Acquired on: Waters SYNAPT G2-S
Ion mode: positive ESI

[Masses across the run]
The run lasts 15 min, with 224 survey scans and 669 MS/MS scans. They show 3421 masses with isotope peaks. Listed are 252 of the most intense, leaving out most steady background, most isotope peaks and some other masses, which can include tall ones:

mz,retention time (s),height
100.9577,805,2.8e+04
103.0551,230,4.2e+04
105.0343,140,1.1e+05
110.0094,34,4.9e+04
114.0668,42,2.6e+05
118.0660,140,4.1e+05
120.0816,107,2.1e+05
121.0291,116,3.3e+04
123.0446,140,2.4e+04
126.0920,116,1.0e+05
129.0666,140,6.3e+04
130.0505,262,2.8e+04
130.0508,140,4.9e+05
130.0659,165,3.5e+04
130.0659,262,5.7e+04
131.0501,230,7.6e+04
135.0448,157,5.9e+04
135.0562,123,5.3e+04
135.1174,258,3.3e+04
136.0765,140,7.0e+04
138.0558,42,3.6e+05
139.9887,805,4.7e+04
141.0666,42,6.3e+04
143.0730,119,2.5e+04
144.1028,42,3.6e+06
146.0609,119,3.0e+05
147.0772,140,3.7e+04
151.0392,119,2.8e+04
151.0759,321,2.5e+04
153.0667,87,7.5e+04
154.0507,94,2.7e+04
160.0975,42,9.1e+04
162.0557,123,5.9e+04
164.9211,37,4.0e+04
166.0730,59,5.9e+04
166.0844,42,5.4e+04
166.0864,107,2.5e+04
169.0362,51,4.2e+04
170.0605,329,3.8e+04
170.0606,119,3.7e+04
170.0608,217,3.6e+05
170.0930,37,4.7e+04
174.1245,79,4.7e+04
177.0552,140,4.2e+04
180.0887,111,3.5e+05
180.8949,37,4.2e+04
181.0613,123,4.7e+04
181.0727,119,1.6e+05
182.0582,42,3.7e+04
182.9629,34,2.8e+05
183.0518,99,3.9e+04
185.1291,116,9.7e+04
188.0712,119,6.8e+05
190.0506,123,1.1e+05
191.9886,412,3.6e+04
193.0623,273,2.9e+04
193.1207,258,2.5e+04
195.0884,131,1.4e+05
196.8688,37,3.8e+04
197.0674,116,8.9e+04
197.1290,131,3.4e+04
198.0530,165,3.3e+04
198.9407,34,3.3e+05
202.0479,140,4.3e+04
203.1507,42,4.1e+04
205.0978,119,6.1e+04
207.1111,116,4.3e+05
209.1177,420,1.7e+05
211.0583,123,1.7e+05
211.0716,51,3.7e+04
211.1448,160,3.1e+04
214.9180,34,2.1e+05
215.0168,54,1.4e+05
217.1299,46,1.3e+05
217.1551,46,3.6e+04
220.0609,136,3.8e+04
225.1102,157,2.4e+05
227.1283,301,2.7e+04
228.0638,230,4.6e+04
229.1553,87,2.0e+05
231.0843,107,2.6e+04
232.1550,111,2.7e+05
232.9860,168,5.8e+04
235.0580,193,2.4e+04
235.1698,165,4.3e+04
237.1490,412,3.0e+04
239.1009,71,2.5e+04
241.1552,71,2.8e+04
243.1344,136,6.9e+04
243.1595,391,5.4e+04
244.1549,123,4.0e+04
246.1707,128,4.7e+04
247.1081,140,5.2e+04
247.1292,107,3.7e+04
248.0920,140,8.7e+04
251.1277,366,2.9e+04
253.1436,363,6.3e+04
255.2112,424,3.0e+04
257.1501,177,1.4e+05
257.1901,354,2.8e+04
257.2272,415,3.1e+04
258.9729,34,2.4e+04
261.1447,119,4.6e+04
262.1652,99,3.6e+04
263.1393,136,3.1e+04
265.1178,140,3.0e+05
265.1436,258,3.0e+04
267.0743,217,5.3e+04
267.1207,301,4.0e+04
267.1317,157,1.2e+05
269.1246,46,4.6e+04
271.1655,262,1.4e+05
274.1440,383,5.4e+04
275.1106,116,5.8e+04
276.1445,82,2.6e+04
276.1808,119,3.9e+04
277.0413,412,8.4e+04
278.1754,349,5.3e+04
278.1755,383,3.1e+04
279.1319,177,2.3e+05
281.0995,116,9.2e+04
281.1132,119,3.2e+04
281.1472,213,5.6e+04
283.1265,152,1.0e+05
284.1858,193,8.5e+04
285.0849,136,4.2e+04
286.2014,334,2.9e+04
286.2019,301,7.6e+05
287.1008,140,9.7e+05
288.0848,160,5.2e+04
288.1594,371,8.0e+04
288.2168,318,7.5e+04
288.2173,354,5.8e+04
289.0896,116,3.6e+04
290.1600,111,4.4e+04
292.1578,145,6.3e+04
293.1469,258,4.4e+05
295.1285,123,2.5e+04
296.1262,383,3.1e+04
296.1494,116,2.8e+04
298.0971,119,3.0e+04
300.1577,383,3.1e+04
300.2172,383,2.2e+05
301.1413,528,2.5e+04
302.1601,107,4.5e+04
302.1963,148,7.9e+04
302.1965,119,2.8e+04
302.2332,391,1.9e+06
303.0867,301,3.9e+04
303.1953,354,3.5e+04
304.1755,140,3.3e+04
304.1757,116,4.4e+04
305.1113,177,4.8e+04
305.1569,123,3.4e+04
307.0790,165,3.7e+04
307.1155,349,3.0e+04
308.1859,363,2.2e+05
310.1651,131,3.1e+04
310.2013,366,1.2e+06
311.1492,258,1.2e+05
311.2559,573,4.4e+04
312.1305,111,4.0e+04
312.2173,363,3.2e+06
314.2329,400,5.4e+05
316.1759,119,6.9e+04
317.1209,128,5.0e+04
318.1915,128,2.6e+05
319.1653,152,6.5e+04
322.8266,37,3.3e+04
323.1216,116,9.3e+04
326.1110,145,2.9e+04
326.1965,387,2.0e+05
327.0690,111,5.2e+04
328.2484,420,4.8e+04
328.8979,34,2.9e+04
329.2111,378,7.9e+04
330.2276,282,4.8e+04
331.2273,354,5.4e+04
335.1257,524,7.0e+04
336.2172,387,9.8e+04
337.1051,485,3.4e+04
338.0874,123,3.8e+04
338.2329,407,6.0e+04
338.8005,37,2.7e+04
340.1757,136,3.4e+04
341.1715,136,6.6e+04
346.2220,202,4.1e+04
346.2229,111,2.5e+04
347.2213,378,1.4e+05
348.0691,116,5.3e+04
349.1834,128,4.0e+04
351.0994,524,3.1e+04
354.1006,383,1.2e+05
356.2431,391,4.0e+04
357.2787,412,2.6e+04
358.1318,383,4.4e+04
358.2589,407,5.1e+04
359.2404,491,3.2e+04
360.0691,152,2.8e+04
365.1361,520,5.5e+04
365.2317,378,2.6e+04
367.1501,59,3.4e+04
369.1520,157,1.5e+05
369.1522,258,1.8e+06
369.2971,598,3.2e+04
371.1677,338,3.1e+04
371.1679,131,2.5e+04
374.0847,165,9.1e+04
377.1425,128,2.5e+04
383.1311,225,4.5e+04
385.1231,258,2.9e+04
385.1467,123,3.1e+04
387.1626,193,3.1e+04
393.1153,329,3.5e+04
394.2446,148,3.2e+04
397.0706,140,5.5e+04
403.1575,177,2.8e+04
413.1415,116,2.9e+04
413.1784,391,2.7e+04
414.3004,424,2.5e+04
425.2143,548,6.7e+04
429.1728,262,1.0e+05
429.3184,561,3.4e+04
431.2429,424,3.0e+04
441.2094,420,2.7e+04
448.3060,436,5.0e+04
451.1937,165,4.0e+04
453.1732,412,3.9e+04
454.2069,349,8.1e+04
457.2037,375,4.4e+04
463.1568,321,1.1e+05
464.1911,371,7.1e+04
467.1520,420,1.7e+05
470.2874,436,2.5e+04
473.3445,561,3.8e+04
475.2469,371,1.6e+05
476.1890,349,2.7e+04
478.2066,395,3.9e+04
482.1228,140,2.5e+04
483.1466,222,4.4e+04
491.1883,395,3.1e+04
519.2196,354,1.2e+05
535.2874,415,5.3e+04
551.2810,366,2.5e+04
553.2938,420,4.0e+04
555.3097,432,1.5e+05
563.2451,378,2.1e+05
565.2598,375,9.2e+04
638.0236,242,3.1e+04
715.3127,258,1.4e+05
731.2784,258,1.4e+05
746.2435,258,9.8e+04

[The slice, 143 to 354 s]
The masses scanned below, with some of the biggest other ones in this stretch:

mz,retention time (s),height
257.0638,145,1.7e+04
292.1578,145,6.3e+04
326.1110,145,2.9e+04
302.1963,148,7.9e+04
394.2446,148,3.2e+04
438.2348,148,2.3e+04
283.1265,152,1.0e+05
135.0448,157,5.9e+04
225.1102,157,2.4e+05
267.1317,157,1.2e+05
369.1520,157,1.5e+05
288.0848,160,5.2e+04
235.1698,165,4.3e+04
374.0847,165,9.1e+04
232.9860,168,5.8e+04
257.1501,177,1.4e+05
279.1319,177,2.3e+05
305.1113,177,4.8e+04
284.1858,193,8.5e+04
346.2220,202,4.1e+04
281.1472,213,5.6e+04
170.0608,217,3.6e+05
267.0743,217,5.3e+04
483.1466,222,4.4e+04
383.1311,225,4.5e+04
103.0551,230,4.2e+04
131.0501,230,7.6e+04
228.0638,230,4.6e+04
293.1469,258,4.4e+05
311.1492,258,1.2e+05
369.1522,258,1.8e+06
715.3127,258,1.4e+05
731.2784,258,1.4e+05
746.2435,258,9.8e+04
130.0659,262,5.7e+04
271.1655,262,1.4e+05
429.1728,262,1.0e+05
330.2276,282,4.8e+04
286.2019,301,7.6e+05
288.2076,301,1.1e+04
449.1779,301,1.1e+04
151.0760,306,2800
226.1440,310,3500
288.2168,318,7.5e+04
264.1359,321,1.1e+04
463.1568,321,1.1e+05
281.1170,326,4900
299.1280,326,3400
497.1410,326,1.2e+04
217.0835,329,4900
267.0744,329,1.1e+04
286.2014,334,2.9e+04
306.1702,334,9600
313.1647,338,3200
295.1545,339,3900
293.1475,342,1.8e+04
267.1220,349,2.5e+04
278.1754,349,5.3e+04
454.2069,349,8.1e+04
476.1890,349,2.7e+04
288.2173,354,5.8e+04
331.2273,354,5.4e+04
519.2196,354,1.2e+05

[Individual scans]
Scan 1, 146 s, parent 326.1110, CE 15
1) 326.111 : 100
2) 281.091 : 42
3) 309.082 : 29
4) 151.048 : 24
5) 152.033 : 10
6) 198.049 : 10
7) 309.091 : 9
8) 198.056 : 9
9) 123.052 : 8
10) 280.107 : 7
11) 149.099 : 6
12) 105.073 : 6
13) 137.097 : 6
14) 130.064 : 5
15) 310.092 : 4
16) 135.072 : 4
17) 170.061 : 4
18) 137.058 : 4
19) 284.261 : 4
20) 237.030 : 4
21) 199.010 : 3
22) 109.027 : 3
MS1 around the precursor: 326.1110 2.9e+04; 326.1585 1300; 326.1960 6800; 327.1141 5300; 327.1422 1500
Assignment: [M+Na]+ of C15H17N3O4, probably indol-3-ylacetylglutamine, NC(=O)CCC(NC(=O)Cc1c[nH]c2ccccc12)C(=O)O. Class: Carboxylic acids and derivatives. This scan alone may not settle the call.
Structure candidates for C15H17N3O4 [M+Na]+, most likely first: indol-3-ylacetylglutamine, NC(=O)CCC(NC(=O)Cc1c[nH]c2ccccc12)C(=O)O, p=70%; NC(=O)CCC(NC(=O)Cc1cc2ccccc2[nH]1)C(=O)O, p=3%; other, p=27%
Peak assignments: 123.052 C4H8N2NaO+; 137.058 C6H10NaO2+; 137.097 C9H13O+; 151.048 C5H8N2NaO2+; 170.061 C11H8NO+; 198.049 C5H9N3NaO4+; 198.056 C12H8NO2+; 280.107 C14H15N3NaO2+; 281.091 C14H14N2NaO3+; 326.111 precursor

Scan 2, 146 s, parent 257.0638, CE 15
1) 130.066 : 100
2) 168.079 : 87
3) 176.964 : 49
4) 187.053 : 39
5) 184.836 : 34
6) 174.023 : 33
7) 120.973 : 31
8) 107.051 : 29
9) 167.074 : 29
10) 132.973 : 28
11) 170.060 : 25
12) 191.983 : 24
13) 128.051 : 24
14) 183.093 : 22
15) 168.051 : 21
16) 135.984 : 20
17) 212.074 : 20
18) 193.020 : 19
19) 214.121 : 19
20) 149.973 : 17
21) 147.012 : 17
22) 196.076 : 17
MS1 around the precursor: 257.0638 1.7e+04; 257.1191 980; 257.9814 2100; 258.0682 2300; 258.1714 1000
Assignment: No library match. Formula: undetermined.

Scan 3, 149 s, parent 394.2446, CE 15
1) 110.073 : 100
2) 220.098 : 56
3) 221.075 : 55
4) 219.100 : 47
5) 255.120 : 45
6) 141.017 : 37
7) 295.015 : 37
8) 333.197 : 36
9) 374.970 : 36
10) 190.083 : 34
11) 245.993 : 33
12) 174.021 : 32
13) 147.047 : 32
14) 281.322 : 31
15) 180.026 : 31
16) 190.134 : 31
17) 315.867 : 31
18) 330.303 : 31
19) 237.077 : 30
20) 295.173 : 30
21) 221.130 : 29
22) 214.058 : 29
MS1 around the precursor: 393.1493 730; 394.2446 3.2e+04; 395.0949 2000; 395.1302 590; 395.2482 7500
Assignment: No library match. Formula: undetermined.

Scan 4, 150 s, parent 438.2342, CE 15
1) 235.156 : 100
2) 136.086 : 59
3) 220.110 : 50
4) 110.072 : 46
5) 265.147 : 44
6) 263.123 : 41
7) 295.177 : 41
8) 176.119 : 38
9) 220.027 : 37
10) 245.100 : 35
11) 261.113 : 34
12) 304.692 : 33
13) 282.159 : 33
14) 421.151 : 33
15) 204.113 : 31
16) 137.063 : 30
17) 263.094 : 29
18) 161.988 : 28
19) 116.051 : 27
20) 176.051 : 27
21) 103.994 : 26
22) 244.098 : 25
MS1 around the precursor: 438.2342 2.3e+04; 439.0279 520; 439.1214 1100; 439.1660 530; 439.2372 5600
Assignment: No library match. Formula: undetermined. Precursor loses C8H13NO5 to 235.156.

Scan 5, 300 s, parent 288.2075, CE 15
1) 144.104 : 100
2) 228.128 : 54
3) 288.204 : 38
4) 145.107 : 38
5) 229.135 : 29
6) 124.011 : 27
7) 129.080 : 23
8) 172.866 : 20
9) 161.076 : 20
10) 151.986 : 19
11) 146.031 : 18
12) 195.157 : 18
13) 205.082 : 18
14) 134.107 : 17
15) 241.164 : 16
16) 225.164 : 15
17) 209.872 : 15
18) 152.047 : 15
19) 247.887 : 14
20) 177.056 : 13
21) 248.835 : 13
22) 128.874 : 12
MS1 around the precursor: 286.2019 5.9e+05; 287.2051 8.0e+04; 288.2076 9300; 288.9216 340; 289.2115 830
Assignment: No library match. Formula: undetermined. Precursor loses C3H9N to 229.135.

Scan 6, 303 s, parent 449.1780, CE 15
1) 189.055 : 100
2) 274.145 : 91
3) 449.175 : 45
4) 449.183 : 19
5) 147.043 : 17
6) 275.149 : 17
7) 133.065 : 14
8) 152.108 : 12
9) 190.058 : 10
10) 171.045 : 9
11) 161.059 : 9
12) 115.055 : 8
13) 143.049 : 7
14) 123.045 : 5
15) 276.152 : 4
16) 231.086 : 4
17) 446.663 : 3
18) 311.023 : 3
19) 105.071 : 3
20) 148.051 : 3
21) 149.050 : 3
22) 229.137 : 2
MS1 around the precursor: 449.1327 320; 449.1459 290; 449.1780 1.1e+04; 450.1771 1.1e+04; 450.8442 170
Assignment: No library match. Formula: undetermined. Fragments with one fitting formula: 152.108 C9H14NO+, 115.055 C9H7+.

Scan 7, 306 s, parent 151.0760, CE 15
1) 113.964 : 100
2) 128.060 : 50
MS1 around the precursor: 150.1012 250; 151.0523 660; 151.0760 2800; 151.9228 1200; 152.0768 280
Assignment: The ion is C9H11O2+. This scan alone may not settle the call. Much of the strong signal is not assigned to this ion. The spectrum may be mixed.

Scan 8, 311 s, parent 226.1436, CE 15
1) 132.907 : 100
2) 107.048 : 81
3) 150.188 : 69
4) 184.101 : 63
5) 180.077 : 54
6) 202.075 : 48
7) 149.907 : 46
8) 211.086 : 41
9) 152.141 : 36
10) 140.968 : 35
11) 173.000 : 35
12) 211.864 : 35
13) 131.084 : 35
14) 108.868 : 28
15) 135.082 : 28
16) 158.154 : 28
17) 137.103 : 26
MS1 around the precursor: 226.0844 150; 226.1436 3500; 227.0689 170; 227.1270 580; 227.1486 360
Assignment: Best ion formula, uncertain: C12H20NO3+. Much of the strong signal is not assigned to this ion.

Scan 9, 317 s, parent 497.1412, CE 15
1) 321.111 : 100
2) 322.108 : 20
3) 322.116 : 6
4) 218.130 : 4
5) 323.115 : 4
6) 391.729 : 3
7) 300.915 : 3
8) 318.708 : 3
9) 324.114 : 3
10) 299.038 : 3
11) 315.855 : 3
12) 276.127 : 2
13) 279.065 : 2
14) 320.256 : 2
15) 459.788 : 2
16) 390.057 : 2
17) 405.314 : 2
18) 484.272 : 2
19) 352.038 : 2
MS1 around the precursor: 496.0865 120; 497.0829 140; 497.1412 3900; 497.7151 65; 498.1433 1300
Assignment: Best ion formula, uncertain: C24H26NaO10+. This scan alone may not settle the call.
Peak assignments: 321.111 C18H18NaO4+

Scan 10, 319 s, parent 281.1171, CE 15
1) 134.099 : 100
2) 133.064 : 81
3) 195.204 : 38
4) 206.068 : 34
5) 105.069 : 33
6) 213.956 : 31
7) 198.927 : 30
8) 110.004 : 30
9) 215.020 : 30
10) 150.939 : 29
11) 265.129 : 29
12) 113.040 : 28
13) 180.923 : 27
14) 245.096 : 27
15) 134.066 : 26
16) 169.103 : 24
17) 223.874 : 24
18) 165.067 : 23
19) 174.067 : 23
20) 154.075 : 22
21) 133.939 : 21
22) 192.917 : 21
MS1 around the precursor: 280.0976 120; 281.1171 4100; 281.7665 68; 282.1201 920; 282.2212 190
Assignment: Best ion formula, uncertain: C18H17O3+. This scan alone may not settle the call. Much of the strong signal is not assigned to this ion.

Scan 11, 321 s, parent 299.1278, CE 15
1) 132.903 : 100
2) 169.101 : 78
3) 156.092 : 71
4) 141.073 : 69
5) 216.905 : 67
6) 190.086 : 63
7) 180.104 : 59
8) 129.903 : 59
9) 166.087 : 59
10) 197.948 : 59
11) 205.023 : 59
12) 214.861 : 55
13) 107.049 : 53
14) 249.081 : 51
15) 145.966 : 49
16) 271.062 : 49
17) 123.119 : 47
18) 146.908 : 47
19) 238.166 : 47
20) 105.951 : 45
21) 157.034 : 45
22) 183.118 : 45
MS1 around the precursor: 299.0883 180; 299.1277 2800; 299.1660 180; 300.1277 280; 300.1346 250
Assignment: The ion is C18H19O4+. This scan alone may not settle the call. Much of the strong signal is not assigned to this ion.

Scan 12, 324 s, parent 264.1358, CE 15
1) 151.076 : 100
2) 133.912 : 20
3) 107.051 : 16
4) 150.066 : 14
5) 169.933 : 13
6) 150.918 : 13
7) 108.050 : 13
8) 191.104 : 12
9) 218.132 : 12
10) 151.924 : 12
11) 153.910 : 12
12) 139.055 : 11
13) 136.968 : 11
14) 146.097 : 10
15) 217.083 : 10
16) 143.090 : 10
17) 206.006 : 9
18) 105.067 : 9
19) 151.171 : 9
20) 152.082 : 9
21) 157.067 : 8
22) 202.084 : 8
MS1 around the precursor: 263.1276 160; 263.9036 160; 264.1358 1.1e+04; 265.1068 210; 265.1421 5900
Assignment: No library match. Formula: undetermined. Precursor loses CH2O2 to 218.132. Fragments with one fitting formula: 146.097 C10H12N+.

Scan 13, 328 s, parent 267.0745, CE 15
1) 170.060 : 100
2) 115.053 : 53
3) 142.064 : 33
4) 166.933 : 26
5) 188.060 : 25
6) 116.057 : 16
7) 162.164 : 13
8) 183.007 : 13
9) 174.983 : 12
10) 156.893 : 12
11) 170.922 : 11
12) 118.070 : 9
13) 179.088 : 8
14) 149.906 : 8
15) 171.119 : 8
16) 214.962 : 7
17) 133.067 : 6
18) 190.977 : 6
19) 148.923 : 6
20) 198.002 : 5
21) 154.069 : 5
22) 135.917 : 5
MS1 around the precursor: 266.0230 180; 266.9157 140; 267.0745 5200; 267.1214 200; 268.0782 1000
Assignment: [M+Na]+ of C13H12N2O3, probably Indolyl-3-acryloylglycine, O=C(O)CNC(=O)C=Cc1c[nH]c2ccccc12.
Structure candidates for C13H12N2O3 [M+Na]+, most likely first: Indolyl-3-acryloylglycine, O=C(O)CNC(=O)C=Cc1c[nH]c2ccccc12, p=71%; other, p=29%
Peak assignments: 170.060 C11H8NO+ from *C(=O)C=Cc1c[nH]c2ccccc12

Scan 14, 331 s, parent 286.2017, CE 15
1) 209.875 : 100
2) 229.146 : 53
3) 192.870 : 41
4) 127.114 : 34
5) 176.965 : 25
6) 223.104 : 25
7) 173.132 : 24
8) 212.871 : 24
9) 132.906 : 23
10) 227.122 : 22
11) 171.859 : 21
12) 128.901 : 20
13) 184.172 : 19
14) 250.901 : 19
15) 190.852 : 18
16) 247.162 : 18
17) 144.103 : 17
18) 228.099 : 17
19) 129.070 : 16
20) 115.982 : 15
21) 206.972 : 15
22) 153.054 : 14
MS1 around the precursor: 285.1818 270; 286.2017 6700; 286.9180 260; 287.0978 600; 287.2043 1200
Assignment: Best ion formula, uncertain: C15H28NO4+. This scan alone may not settle the call. Much of the strong signal is not assigned to this ion.

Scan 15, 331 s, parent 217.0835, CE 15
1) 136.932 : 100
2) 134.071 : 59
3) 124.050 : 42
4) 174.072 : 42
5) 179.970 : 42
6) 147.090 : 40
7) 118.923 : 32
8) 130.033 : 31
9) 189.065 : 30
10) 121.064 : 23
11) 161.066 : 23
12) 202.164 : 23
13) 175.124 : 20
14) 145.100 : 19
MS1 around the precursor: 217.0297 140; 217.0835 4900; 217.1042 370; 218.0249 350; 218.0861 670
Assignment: Best ion formula, uncertain: C11H14NaO3+. Another ion of the same compound would help confirm this. Much of the strong signal is not assigned to this ion.

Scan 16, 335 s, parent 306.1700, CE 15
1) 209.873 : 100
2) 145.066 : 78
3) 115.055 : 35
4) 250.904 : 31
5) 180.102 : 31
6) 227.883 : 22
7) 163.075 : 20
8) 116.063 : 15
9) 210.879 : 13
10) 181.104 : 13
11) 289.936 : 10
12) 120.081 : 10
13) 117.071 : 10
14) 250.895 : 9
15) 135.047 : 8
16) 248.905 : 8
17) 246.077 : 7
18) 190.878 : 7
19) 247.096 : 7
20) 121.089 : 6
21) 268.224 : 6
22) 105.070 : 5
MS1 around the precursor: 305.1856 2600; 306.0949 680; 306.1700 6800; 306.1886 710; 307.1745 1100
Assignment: Best ion formula, uncertain: C17H24NO4+. Much of the strong signal is not assigned to this ion.

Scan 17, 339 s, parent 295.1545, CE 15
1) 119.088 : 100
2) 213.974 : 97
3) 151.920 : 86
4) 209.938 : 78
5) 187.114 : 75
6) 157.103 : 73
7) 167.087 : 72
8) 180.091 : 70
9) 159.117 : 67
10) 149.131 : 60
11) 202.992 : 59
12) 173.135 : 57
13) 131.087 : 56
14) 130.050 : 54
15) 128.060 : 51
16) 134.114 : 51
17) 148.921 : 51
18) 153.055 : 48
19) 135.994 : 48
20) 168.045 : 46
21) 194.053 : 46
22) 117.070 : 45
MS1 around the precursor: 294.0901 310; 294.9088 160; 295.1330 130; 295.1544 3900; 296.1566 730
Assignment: Best ion formula, uncertain: C16H23O5+. Much of the strong signal is not assigned to this ion.

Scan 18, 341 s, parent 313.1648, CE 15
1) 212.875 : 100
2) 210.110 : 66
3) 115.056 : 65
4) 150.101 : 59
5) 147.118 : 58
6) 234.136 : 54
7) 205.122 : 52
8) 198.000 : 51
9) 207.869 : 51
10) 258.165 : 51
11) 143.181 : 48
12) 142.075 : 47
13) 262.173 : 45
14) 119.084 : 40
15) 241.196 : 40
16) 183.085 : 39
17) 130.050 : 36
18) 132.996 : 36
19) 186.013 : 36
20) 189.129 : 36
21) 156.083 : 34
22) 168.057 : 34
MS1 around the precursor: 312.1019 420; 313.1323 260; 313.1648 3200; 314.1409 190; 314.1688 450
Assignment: Best ion formula, uncertain: C16H25O6+. Another ion of the same compound would help confirm this. Much of the strong signal is not assigned to this ion.

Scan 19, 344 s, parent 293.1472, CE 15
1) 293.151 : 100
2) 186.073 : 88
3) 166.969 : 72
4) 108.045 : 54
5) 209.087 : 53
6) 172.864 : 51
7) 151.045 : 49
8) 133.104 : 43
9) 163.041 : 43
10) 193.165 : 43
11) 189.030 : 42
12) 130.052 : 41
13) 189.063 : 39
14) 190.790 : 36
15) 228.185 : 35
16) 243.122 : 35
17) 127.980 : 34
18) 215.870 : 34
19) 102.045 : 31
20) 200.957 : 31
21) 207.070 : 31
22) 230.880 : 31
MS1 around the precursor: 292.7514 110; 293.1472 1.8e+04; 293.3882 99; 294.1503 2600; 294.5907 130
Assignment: The ion is C13H22N2NaO4+. This scan alone may not settle the call. Much of the strong signal is not assigned to this ion.

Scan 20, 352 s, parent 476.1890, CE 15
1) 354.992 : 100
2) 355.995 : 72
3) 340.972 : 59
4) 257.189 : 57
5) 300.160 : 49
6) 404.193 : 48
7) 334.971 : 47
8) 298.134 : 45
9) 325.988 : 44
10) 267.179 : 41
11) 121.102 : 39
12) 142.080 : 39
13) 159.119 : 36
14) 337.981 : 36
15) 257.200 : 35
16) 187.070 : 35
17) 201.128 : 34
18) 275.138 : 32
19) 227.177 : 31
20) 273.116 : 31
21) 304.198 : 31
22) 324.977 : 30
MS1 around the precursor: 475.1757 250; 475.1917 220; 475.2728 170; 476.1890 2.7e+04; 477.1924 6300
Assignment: Best ion formula, uncertain: C22H31NNaO9+. Another ion of the same compound would help confirm this.

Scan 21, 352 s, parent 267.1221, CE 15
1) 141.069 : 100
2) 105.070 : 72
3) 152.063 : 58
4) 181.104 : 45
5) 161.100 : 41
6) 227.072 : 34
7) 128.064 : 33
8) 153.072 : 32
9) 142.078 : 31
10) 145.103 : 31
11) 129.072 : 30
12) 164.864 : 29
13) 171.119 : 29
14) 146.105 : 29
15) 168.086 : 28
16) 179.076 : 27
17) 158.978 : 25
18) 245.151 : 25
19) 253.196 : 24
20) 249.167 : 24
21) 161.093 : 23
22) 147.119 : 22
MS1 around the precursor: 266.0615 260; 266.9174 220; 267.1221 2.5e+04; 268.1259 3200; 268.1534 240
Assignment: Best ion formula, uncertain: C14H19O5+. Much of the strong signal is not assigned to this ion.

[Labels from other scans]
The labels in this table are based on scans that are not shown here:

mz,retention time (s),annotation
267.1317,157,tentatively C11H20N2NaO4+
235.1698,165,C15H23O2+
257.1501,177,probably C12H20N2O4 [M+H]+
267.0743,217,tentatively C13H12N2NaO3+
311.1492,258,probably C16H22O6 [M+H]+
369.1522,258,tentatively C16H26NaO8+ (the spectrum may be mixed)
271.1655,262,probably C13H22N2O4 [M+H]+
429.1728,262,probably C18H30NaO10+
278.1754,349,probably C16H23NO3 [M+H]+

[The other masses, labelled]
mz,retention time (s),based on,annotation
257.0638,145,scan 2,unknown
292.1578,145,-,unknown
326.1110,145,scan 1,"likely indol-3-ylacetylglutamine, C15H17N3O4 [M+Na]+"
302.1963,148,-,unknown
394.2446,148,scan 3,unknown
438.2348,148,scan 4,unknown
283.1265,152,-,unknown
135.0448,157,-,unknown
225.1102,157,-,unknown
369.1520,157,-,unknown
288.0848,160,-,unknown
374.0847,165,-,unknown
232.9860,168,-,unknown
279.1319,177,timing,probably [M+Na]+ of the molecule that gives 257.1501 (C12H20N2O4)
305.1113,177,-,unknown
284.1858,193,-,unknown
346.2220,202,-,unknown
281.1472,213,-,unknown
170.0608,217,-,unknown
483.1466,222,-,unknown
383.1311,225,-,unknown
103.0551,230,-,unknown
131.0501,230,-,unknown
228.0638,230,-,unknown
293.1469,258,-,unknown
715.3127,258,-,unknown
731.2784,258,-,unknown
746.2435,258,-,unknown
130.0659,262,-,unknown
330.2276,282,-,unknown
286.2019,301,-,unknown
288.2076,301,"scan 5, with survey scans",probably an isotope peak of 286.2019
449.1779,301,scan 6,unknown
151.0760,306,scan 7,probably C9H11O2+ (the spectrum may be mixed)
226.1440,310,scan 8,tentatively C12H20NO3+ (the spectrum may be mixed)
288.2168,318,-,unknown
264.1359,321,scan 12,unknown
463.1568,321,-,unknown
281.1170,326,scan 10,tentatively C18H17O3+ (the spectrum may be mixed)
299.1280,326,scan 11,probably C18H19O4+ (the spectrum may be mixed)
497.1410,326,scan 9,tentatively C24H26NaO10+
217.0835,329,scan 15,tentatively C11H14NaO3+ (the spectrum may be mixed)
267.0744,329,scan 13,"likely Indolyl-3-acryloylglycine, C13H12N2O3 [M+Na]+"
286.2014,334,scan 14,tentatively C15H28NO4+ (the spectrum may be mixed)
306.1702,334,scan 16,tentatively C17H24NO4+ (the spectrum may be mixed)
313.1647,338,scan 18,tentatively C16H25O6+ (the spectrum may be mixed)
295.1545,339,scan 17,tentatively C16H23O5+ (the spectrum may be mixed)
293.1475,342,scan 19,probably C13H22N2NaO4+ (the spectrum may be mixed)
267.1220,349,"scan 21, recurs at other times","tentatively C14H19O5+ (the spectrum may be mixed) (perhaps background, or a peak's tail)"
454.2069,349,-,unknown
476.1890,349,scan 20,tentatively C22H31NNaO9+
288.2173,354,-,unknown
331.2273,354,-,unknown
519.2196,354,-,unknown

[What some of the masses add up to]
- At 177 s, 2 masses probably come from one molecule, C12H20N2O4: 257.1501 [M+H]+ and 279.1319 [M+Na]+.